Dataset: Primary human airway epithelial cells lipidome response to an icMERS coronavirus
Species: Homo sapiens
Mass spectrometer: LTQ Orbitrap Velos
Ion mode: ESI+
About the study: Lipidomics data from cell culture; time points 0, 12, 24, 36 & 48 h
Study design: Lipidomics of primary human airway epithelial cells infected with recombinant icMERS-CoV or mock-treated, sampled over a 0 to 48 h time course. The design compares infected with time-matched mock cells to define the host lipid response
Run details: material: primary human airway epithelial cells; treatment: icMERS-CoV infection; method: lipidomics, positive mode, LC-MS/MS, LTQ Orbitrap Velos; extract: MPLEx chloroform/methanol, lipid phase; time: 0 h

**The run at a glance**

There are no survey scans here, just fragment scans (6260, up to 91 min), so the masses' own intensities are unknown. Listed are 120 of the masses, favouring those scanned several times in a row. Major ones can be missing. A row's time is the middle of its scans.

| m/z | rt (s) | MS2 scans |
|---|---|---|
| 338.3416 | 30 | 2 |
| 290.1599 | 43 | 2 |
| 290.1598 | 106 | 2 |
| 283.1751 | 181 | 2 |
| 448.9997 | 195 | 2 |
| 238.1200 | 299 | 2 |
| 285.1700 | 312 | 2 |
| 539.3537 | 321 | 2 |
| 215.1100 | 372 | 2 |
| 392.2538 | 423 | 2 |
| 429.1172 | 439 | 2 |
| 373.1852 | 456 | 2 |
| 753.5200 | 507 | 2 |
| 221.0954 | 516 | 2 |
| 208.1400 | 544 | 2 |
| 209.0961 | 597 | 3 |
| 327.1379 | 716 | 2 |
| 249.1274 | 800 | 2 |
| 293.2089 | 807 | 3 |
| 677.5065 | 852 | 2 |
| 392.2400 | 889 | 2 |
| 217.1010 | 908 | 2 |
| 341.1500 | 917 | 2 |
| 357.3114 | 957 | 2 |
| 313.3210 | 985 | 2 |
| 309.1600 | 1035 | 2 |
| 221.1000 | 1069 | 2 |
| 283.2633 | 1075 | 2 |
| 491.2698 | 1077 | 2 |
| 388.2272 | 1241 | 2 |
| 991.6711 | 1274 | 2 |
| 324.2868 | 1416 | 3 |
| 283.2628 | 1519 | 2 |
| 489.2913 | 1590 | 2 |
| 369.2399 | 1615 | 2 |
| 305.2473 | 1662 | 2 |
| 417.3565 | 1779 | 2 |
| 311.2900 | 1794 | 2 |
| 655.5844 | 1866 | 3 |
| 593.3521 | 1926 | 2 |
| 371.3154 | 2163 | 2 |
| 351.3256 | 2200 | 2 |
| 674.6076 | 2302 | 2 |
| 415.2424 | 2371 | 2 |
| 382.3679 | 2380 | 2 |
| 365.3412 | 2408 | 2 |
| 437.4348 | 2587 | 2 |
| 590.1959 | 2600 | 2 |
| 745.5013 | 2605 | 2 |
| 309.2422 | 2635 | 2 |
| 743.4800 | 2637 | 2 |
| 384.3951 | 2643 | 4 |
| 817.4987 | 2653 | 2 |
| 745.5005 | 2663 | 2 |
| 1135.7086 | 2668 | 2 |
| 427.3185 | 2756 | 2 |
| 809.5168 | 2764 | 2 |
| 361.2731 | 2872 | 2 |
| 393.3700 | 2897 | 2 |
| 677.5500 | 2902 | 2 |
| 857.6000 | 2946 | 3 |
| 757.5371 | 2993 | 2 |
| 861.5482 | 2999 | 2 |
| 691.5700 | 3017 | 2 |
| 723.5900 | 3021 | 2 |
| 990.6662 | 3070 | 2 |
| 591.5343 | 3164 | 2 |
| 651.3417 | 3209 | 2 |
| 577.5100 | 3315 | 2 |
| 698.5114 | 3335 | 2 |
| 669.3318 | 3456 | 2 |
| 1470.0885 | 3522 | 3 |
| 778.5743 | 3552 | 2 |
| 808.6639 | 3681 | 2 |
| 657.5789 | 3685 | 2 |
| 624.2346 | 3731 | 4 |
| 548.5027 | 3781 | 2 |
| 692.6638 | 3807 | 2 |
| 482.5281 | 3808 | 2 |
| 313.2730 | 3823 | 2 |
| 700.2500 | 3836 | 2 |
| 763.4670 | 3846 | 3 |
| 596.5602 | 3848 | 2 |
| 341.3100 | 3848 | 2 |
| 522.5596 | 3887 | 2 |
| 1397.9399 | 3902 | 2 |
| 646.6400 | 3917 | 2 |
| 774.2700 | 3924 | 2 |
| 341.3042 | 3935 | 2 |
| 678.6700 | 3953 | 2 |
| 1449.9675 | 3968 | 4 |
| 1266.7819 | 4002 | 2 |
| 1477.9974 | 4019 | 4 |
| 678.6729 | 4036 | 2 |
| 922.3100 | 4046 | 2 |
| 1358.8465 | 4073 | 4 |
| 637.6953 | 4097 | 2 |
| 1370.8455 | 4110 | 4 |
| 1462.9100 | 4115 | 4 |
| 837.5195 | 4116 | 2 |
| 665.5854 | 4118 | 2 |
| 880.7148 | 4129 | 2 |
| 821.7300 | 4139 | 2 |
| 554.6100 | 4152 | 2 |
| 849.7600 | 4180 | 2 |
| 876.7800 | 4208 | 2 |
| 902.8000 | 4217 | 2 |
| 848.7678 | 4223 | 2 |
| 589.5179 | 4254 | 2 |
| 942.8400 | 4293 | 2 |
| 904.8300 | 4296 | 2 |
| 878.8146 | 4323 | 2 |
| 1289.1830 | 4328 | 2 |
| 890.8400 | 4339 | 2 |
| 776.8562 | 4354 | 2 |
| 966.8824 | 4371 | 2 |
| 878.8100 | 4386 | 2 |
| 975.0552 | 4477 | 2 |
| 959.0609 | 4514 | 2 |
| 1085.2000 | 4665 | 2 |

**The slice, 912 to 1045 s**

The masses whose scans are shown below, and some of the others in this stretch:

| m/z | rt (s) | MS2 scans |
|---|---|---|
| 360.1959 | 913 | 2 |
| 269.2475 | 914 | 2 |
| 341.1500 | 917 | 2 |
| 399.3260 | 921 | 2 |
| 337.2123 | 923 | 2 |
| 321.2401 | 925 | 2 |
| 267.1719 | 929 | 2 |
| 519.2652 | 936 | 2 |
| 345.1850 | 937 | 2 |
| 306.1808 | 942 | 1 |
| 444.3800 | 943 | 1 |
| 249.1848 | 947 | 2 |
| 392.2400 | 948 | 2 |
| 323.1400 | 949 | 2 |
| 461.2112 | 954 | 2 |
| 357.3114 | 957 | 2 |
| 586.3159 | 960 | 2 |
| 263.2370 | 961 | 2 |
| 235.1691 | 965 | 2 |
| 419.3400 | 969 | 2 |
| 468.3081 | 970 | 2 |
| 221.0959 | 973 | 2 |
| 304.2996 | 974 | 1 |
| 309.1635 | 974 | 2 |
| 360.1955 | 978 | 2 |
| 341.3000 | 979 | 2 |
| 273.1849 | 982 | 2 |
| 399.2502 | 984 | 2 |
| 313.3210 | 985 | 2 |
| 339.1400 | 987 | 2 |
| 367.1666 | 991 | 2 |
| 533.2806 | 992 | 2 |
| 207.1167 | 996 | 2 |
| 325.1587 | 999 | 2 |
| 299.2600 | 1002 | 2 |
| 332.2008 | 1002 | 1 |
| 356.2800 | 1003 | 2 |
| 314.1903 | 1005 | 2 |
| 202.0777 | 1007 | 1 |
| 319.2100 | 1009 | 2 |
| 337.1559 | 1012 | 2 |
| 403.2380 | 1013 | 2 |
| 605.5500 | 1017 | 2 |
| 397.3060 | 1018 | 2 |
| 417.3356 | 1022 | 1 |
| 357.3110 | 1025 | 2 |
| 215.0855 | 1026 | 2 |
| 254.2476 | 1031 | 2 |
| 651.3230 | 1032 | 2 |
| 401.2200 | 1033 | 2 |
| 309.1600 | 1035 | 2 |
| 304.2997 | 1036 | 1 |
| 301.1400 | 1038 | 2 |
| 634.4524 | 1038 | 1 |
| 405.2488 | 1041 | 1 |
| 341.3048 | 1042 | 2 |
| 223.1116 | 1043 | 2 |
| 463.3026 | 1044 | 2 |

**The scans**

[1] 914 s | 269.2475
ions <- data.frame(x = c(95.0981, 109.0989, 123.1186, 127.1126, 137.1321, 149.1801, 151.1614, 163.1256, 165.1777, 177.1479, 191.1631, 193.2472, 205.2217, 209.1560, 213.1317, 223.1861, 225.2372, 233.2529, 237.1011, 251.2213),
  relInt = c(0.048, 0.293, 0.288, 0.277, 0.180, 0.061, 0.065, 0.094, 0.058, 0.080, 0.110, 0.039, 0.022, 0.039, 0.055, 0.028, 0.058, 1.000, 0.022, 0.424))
Best ion formula, uncertain: C17H33O2+. Much of the strong signal is not assigned to this ion.

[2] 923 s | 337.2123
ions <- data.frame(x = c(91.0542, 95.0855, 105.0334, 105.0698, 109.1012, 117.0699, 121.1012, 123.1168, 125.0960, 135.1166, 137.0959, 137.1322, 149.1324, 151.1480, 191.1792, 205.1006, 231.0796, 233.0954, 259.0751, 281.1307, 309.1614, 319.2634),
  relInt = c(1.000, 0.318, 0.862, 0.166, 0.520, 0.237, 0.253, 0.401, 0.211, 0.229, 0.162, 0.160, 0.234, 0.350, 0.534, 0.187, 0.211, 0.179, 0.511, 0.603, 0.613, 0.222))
Small ions: 151.1480 C11H19+, 149.1324 C11H17+, 137.1322 C10H17+, 135.1166 C10H15+, 123.1168 C9H15+, 121.1012 C9H13+, 117.0699 C9H9+, 109.1012 C8H13+, 105.0698 C8H9+, 95.0855 C7H11+, 91.0542 C7H7+.

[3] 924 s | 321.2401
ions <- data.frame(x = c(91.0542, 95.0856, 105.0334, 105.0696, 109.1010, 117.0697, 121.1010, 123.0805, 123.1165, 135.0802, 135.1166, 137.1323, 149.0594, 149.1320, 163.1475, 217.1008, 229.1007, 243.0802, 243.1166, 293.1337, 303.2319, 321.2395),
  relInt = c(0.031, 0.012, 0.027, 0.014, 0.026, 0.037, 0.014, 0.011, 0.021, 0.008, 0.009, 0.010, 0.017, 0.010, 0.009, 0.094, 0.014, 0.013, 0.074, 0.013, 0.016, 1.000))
Best ion formula, uncertain: C18H34NaO3+. The call may need more than this one scan.

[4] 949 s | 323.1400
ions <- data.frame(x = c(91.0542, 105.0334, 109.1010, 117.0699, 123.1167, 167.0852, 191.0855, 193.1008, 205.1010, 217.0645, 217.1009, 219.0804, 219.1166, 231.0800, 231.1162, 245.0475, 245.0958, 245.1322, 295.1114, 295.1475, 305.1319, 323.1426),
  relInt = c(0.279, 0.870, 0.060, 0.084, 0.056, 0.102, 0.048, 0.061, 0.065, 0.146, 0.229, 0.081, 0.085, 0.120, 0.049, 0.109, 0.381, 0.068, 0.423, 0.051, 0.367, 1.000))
Best ion formula, uncertain: C24H19O+. Estimated probability 0.77.
Peaks: 91.0542 = C7H7+; 105.0334 = C7H5O+; 117.0699 = C9H9+; 167.0852 = C13H11+; 191.0855 = C15H11+; 193.1008 = C15H13+; 205.1010 = C16H13+; 217.0645 = C16H9O+; 217.1009 = C17H13+; 219.0804 = C16H11O+; 219.1166 = C17H15+; 231.0800 = C17H11O+ (C7H8 lost); 231.1162 = C18H15+ (C6H4O lost); 245.0958 = C18H13O+ (C6H6 lost); 295.1114 = C22H15O+ (C2H4 lost); 295.1475 = C23H19+ (CO lost); 305.1319 = C24H17+ (H2O lost); 323.1426 = C24H19O+ (precursor)

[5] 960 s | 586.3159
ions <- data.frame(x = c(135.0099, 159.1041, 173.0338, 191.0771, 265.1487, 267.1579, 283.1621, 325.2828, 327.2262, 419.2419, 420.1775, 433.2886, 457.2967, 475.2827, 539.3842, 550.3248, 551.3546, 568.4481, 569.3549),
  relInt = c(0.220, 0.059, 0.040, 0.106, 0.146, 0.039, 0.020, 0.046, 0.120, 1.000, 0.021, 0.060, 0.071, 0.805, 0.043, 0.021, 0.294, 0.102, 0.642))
Tentatively CC(C)(c1ccc(O)cc1)c1ccc(OCC(O)COc2ccc(C(C)(C)c3ccc(OCC4CO4)cc3)cc2)cc1 (C36H40O6, [M+NH4]+). Estimated probability 0.52. Likely class: Benzene and substituted derivatives. This scan alone may not settle the call.
Peaks: 419.2419 = C24H35O6+; 433.2886 = C33H37+; 475.2827 = C31H39O4+
Ranked candidates for C36H40O6 [M+NH4]+: CC(C)(c1ccc(O)cc1)c1ccc(OCC(O)COc2ccc(C(C)(C)c3ccc(OCC4CO4)cc3)cc2)cc1 (52%); CC1(C)c2ccc(cc2)OCC(O)COc2ccc(cc2)C(C)(C)c2ccc(cc2)OCC(O)COc2ccc1cc2 (11%); something else (37%)

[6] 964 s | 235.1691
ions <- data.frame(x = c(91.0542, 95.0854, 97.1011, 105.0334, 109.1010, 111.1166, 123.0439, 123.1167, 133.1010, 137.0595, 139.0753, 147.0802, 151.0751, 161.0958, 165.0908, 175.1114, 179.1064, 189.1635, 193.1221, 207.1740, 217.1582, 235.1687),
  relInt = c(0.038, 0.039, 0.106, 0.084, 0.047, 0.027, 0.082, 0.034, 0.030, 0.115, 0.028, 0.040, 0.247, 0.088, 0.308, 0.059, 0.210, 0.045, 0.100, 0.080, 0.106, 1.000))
The ion is C15H23O2+. Estimated probability 1.00.
Peaks: 91.0542 = C7H7+; 95.0854 = C7H11+; 97.1011 = C7H13+; 105.0334 = C7H5O+; 109.1010 = C8H13+; 111.1166 = C8H15+; 123.0439 = C7H7O2+; 123.1167 = C9H15+; 133.1010 = C10H13+; 137.0595 = C8H9O2+ (C7H14 lost); 139.0753 = C8H11O2+ (C7H12 lost); 147.0802 = C10H11O+ (C5H12O lost); 151.0751 = C9H11O2+ (C6H12 lost); 161.0958 = C11H13O+ (C4H10O lost); 165.0908 = C10H13O2+ (C5H10 lost); 175.1114 = C12H15O+ (C3H8O lost); 179.1064 = C11H15O2+ (C4H8 lost); 189.1635 = C14H21+ (CH2O2 lost); 193.1221 = C12H17O2+ (C3H6 lost); 207.1740 = C14H23O+ (CO lost); 217.1582 = C15H21O+ (H2O lost); 235.1687 = C15H23O2+ (precursor)

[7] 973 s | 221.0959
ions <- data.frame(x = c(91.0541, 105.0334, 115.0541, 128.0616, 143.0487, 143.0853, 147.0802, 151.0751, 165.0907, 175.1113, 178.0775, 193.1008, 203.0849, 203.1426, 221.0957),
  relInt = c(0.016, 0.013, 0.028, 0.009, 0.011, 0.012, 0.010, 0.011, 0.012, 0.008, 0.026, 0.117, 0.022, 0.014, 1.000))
The ion is C16H13O+. Estimated probability 1.00.
Peaks: 91.0541 = C7H7+; 105.0334 = C7H5O+; 115.0541 = C9H7+; 143.0487 = C10H7O+ (C6H6 lost); 178.0775 = C14H10+•; 193.1008 = C15H13+ (CO lost); 203.0849 = C16H11+ (H2O lost); 221.0957 = C16H13O+ (precursor)

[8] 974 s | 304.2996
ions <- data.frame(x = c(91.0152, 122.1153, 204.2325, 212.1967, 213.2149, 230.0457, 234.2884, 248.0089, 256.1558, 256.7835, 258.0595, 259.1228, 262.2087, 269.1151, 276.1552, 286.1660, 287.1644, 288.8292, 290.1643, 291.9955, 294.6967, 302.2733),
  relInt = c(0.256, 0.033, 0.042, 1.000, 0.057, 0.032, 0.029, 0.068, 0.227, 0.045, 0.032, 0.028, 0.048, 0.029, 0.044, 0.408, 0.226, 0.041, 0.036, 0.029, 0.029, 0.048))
Best ion formula, uncertain: C21H38N+. This scan alone may not settle the call. Much of the strong signal is not assigned to this ion.

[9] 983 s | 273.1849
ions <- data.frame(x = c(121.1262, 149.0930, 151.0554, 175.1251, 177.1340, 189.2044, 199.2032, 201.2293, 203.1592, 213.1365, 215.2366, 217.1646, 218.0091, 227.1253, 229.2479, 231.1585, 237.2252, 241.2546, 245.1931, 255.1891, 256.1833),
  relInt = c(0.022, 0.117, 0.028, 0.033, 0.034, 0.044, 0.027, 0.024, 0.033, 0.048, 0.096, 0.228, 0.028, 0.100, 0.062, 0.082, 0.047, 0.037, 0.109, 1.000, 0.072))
The ion is C18H25O2+. This scan alone may not settle the call. Much of the strong signal is not assigned to this ion.

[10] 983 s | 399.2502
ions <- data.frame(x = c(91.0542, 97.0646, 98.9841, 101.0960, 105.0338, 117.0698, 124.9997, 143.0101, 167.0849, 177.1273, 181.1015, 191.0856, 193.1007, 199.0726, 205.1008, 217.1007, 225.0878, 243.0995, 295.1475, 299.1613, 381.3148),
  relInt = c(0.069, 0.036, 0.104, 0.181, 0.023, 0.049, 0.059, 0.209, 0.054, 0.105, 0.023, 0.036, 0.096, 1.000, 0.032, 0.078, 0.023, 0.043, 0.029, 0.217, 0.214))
Likely Tri(butoxyethyl)phosphate, CCCCOCCOP(=O)(OCCOCCCC)OCCOCCCC or a close isomer (C18H39O7P, [M+H]+). Estimated probability 0.87. Likely class: Organic phosphoric acids and derivatives.
Peaks: 91.0542 = C7H7+; 98.9841 = H4O4P+; 101.0960 = C6H13O+; 117.0698 = C9H9+; 124.9997 = C2H6O4P+; 143.0101 = C2H8O5P+; 167.0849 = C13H11+; 177.1273 = C12H17O+; 199.0726 = C6H16O5P+; 243.0995 = C8H20O6P+; 299.1613 = C12H28O6P+
Ranked candidates for C18H39O7P [M+H]+: Tri(butoxyethyl)phosphate, CCCCOCCOP(=O)(OCCOCCCC)OCCOCCCC (44%); something else (56%)

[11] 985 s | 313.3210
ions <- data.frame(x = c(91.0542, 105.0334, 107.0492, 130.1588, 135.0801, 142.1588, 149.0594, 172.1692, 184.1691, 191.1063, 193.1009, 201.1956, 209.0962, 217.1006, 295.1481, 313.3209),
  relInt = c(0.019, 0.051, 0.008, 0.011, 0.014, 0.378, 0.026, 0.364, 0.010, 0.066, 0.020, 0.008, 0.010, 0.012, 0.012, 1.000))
Ion C19H41N2O+, likely [M+H]+ of C19H40N2O; structure open. Estimated probability 0.97. Likely class: Carboxylic acids and derivatives.
Peaks: 91.0542 = C7H7+; 142.1588 = C9H20N+; 172.1692 = C10H22NO+; 313.3209 = C19H41N2O+ (precursor)
Ranked candidates for C19H40N2O [M+H]+: CCCCCCCCNCCC(=O)NCCCCCCCC (in silico) (10%); something else (90%)

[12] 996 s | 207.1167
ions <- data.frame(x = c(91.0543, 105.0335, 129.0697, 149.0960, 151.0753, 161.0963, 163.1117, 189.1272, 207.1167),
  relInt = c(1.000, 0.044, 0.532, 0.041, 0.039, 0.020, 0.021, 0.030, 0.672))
Best ion formula, uncertain: C16H15+. Estimated probability 0.51.
Peaks: 91.0543 = C7H7+; 129.0697 = C10H9+ (C6H6 lost); 207.1167 = C16H15+ (precursor)

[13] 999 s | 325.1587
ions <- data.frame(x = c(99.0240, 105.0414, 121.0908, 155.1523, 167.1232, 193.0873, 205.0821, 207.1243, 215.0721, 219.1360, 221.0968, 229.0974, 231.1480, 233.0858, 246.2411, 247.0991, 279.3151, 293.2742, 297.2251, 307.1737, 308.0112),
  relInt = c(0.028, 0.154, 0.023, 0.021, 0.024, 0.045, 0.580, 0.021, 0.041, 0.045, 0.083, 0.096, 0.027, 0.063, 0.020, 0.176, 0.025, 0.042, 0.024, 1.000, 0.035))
The ion is C24H21O+. This scan alone may not settle the call. Much of the strong signal is not assigned to this ion.

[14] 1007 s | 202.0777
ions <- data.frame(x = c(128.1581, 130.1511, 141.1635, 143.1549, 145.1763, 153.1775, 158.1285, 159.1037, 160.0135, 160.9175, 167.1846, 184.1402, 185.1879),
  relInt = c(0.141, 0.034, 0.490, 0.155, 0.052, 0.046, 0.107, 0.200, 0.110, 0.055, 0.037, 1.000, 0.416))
Not annotated.

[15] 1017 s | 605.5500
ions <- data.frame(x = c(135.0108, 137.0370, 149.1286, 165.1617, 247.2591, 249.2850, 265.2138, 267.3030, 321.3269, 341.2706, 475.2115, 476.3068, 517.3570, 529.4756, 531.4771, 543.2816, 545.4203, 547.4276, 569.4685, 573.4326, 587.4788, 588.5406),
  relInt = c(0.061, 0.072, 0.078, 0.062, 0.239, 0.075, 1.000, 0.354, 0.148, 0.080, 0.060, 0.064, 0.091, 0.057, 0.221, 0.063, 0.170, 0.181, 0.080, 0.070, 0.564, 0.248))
The ion is C39H73O4+. This scan alone may not settle the call.

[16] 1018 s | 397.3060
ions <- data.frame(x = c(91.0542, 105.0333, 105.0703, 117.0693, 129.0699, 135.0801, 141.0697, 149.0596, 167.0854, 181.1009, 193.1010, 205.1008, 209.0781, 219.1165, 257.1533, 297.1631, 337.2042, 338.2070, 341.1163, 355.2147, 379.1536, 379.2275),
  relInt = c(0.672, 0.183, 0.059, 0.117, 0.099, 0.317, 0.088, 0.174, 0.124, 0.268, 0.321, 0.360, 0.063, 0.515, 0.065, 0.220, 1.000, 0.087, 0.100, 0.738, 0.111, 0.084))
Small ions: 141.0697 C11H9+, 129.0699 C10H9+, 117.0693 C9H9+, 105.0703 C8H9+, 91.0542 C7H7+.

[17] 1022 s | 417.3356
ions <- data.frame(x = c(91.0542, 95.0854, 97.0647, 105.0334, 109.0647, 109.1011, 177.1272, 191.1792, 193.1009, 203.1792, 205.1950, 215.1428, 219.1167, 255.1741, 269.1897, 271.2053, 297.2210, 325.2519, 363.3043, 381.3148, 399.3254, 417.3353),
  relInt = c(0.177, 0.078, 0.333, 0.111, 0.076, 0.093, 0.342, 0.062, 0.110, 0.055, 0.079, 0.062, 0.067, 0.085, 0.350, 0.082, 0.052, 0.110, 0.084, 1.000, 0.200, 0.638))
The ion is C27H45O3+. Estimated probability 1.00. Likely class: Steroids and steroid derivatives.
Peaks: 91.0542 = C7H7+; 95.0854 = C7H11+; 97.0647 = C6H9O+; 105.0334 = C7H5O+; 109.0647 = C7H9O+; 109.1011 = C8H13+; 177.1272 = C12H17O+; 191.1792 = C14H23+; 193.1009 = C15H13+; 203.1792 = C15H23+; 205.1950 = C15H25+; 215.1428 = C15H19O+; 271.2053 = C19H27O+; 363.3043 = C27H39+ (3 H2O lost); 381.3148 = C27H41O+ (2 H2O lost); 399.3254 = C27H43O2+ (H2O lost); 417.3353 = C27H45O3+ (precursor)

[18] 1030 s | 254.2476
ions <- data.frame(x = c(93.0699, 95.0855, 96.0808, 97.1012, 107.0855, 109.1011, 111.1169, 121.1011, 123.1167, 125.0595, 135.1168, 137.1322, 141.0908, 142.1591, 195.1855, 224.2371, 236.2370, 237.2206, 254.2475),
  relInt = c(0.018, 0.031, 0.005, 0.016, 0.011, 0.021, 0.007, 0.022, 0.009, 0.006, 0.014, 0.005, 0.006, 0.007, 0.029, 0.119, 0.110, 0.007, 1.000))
The ion is C16H32NO+. Estimated probability 0.99.
Peaks: 93.0699 = C7H9+; 95.0855 = C7H11+; 96.0808 = C6H10N+; 97.1012 = C7H13+; 107.0855 = C8H11+; 109.1011 = C8H13+; 111.1169 = C8H15+; 121.1011 = C9H13+; 123.1167 = C9H15+; 135.1168 = C10H15+; 137.1322 = C10H17+; 142.1591 = C9H20N+; 224.2371 = C15H30N+ (CH2O lost); 236.2370 = C16H30N+ (H2O lost); 237.2206 = C16H29O+ (NH3 lost); 254.2475 = C16H32NO+ (precursor)

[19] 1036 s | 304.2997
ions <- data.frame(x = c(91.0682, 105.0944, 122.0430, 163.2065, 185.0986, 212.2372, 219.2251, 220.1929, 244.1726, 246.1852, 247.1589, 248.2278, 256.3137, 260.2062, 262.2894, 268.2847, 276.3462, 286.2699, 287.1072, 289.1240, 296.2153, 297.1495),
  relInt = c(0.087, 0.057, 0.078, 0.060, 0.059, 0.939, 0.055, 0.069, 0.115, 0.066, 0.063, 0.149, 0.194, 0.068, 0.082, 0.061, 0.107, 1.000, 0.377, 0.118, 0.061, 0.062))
Best ion formula, uncertain: C21H38N+. Much of the strong signal is not assigned to this ion.

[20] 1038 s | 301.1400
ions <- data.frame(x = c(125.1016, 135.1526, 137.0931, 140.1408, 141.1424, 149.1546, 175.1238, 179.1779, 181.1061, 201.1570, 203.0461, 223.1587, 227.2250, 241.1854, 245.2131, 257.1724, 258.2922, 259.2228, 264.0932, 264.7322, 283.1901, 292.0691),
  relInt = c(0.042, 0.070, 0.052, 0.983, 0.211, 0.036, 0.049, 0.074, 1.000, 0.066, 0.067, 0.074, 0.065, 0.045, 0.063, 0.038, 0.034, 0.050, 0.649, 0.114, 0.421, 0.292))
The ion is C16H22NaO4+. This ion alone may not settle the call. Much of the strong signal is not assigned to this ion.

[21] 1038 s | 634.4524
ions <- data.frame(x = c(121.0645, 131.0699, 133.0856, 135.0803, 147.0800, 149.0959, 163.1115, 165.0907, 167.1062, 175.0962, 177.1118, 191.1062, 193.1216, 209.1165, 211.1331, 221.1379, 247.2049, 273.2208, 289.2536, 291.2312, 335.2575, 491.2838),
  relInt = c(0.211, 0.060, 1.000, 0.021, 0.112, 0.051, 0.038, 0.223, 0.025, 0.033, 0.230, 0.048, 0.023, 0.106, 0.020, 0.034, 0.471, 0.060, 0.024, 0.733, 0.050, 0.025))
[M+NH4]+ of C33H60O10: Nonoxynol-9, CCCCCCCCCc1ccc(OCCOCCOCCOCCOCCOCCOCCOCCOCCO)cc1, or an isomer much like it. Estimated probability 1.00. Likely class: Phenol ethers.
Peaks: 121.0645 = C8H9O+; 131.0699 = C6H11O3+; 133.0856 = C6H13O3+; 147.0800 = C10H11O+; 149.0959 = C10H13O+; 165.0907 = C10H13O2+; 177.1118 = C8H17O4+; 191.1062 = C12H15O2+; 209.1165 = C12H17O3+; 247.2049 = C17H27O+; 273.2208 = C19H29O+; 291.2312 = C19H31O2+; 335.2575 = C21H35O3+
Ranked candidates for C33H60O10 [M+NH4]+: Nonoxynol-9, CCCCCCCCCc1ccc(OCCOCCOCCOCCOCCOCCOCCOCCOCCO)cc1 (33%); CCC(C)CC(C)(CC)c1ccc(OCCOCCOCCOCCOCCOCCOCCOCCOCCO)cc1 (6%); CCC(C)CCC(CC)c1ccc(OCCOCCOCCOCCOCCOCCOCCOCCOCCO)cc1 (5%); CCCCCCC(C)(C)c1ccc(OCCOCCOCCOCCOCCOCCOCCOCCOCCO)cc1 (4%); something else (52%)

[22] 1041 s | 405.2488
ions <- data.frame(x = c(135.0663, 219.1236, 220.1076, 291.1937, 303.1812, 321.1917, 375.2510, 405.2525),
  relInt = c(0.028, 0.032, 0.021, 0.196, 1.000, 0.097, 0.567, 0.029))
Candidate ion formulas, none certain: C21H33N4O4+ 0.10.

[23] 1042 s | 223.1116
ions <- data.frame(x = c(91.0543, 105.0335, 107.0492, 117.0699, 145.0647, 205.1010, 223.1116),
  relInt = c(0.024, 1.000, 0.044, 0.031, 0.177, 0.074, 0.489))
Ion C16H15O+, likely [M+H]+ of C16H14O; structure open. Estimated probability 0.86.
Peaks: 105.0335 = C7H5O+; 107.0492 = C7H7O+; 145.0647 = C10H9O+ (C6H6 lost); 205.1010 = C16H13+ (H2O lost); 223.1116 = C16H15O+ (precursor)
Ranked candidates for C16H14O [M+H]+: Dypnone, CC(=CC(=O)c1ccccc1)c1ccccc1 (7%); 3-(4-methylphenyl)-1-phenylprop-2-en-1-one, Cc1ccc(C=CC(=O)c2ccccc2)cc1 (7%); 3-cyclohepta-1,3,6-trien-1-yl-1-phenylprop-2-en-1-one, O=C(C=CC1=CC=CCC=C1)c1ccccc1 (7%); 3-cyclohepta-1,4,6-trien-1-yl-1-phenylprop-2-en-1-one, O=C(C=CC1=CCC=CC=C1)c1ccccc1 (3%); something else (76%)

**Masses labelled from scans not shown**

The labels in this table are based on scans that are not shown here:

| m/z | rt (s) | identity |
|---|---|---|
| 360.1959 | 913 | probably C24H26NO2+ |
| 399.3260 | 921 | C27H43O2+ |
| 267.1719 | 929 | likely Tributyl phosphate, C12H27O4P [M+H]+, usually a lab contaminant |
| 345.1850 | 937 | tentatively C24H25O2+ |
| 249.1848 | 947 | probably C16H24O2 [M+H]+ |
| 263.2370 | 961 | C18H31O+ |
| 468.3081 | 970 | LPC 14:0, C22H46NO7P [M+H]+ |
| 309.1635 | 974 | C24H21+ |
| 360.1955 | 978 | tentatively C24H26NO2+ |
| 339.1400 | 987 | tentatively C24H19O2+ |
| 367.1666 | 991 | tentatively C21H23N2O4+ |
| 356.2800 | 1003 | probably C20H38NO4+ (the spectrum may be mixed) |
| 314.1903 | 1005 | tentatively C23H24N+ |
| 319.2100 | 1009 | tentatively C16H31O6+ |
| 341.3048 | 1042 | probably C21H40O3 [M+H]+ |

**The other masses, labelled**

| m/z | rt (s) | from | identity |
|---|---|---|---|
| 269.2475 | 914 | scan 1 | tentatively C17H33O2+ (the spectrum may be mixed) |
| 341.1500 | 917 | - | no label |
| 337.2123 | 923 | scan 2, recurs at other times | no label (perhaps background, or a peak's tail) |
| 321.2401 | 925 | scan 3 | tentatively C18H34NaO3+ |
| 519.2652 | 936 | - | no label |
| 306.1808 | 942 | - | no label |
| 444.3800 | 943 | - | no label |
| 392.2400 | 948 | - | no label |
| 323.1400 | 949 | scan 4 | tentatively C24H19O+ |
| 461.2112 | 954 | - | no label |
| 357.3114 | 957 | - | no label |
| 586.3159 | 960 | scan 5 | tentatively CC(C)(c1ccc(O)cc1)c1ccc(OCC(O)COc2ccc(C(C)(C)c3ccc(OCC4CO4)cc3)cc2)cc1, C36H40O6 [M+NH4]+, usually a lab contaminant |
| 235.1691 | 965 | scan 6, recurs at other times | C15H23O2+ (perhaps background, or a peak's tail) |
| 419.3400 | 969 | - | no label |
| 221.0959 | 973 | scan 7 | C16H13O+ |
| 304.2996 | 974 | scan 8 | tentatively C21H38N+ (the spectrum may be mixed) |
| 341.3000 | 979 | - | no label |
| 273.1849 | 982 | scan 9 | probably C18H25O2+ (the spectrum may be mixed) |
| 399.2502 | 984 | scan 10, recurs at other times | likely Tri(butoxyethyl)phosphate or an isomer, C18H39O7P [M+H]+, usually a lab contaminant (perhaps background, or a peak's tail) |
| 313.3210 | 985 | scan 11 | probably C19H40N2O [M+H]+ |
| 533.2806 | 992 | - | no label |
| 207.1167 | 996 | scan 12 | tentatively C16H15+ |
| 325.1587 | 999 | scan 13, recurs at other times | probably C24H21O+ (the spectrum may be mixed) (perhaps background, or a peak's tail) |
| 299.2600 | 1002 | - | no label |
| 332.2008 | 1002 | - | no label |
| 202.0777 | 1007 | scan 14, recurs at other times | no label (perhaps background, or a peak's tail) |
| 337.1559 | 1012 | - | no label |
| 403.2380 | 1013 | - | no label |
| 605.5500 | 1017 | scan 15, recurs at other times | probably C39H73O4+ (perhaps background, or a peak's tail) |
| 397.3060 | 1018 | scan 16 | no label |
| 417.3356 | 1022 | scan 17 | C27H45O3+ |
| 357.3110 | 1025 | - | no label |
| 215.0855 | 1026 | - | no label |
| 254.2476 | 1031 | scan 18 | C16H32NO+ |
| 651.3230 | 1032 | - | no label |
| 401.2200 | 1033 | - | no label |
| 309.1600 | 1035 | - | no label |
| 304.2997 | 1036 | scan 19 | tentatively C21H38N+ (the spectrum may be mixed) |
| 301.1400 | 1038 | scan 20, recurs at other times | probably C16H22NaO4+ (the spectrum may be mixed) (perhaps background, or a peak's tail) |
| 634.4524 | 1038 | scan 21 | Nonoxynol-9 or an isomer, C33H60O10 [M+NH4]+, usually a lab contaminant |
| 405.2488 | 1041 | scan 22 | no label |
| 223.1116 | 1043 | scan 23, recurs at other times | probably C16H14O [M+H]+ (perhaps background, or a peak's tail) |
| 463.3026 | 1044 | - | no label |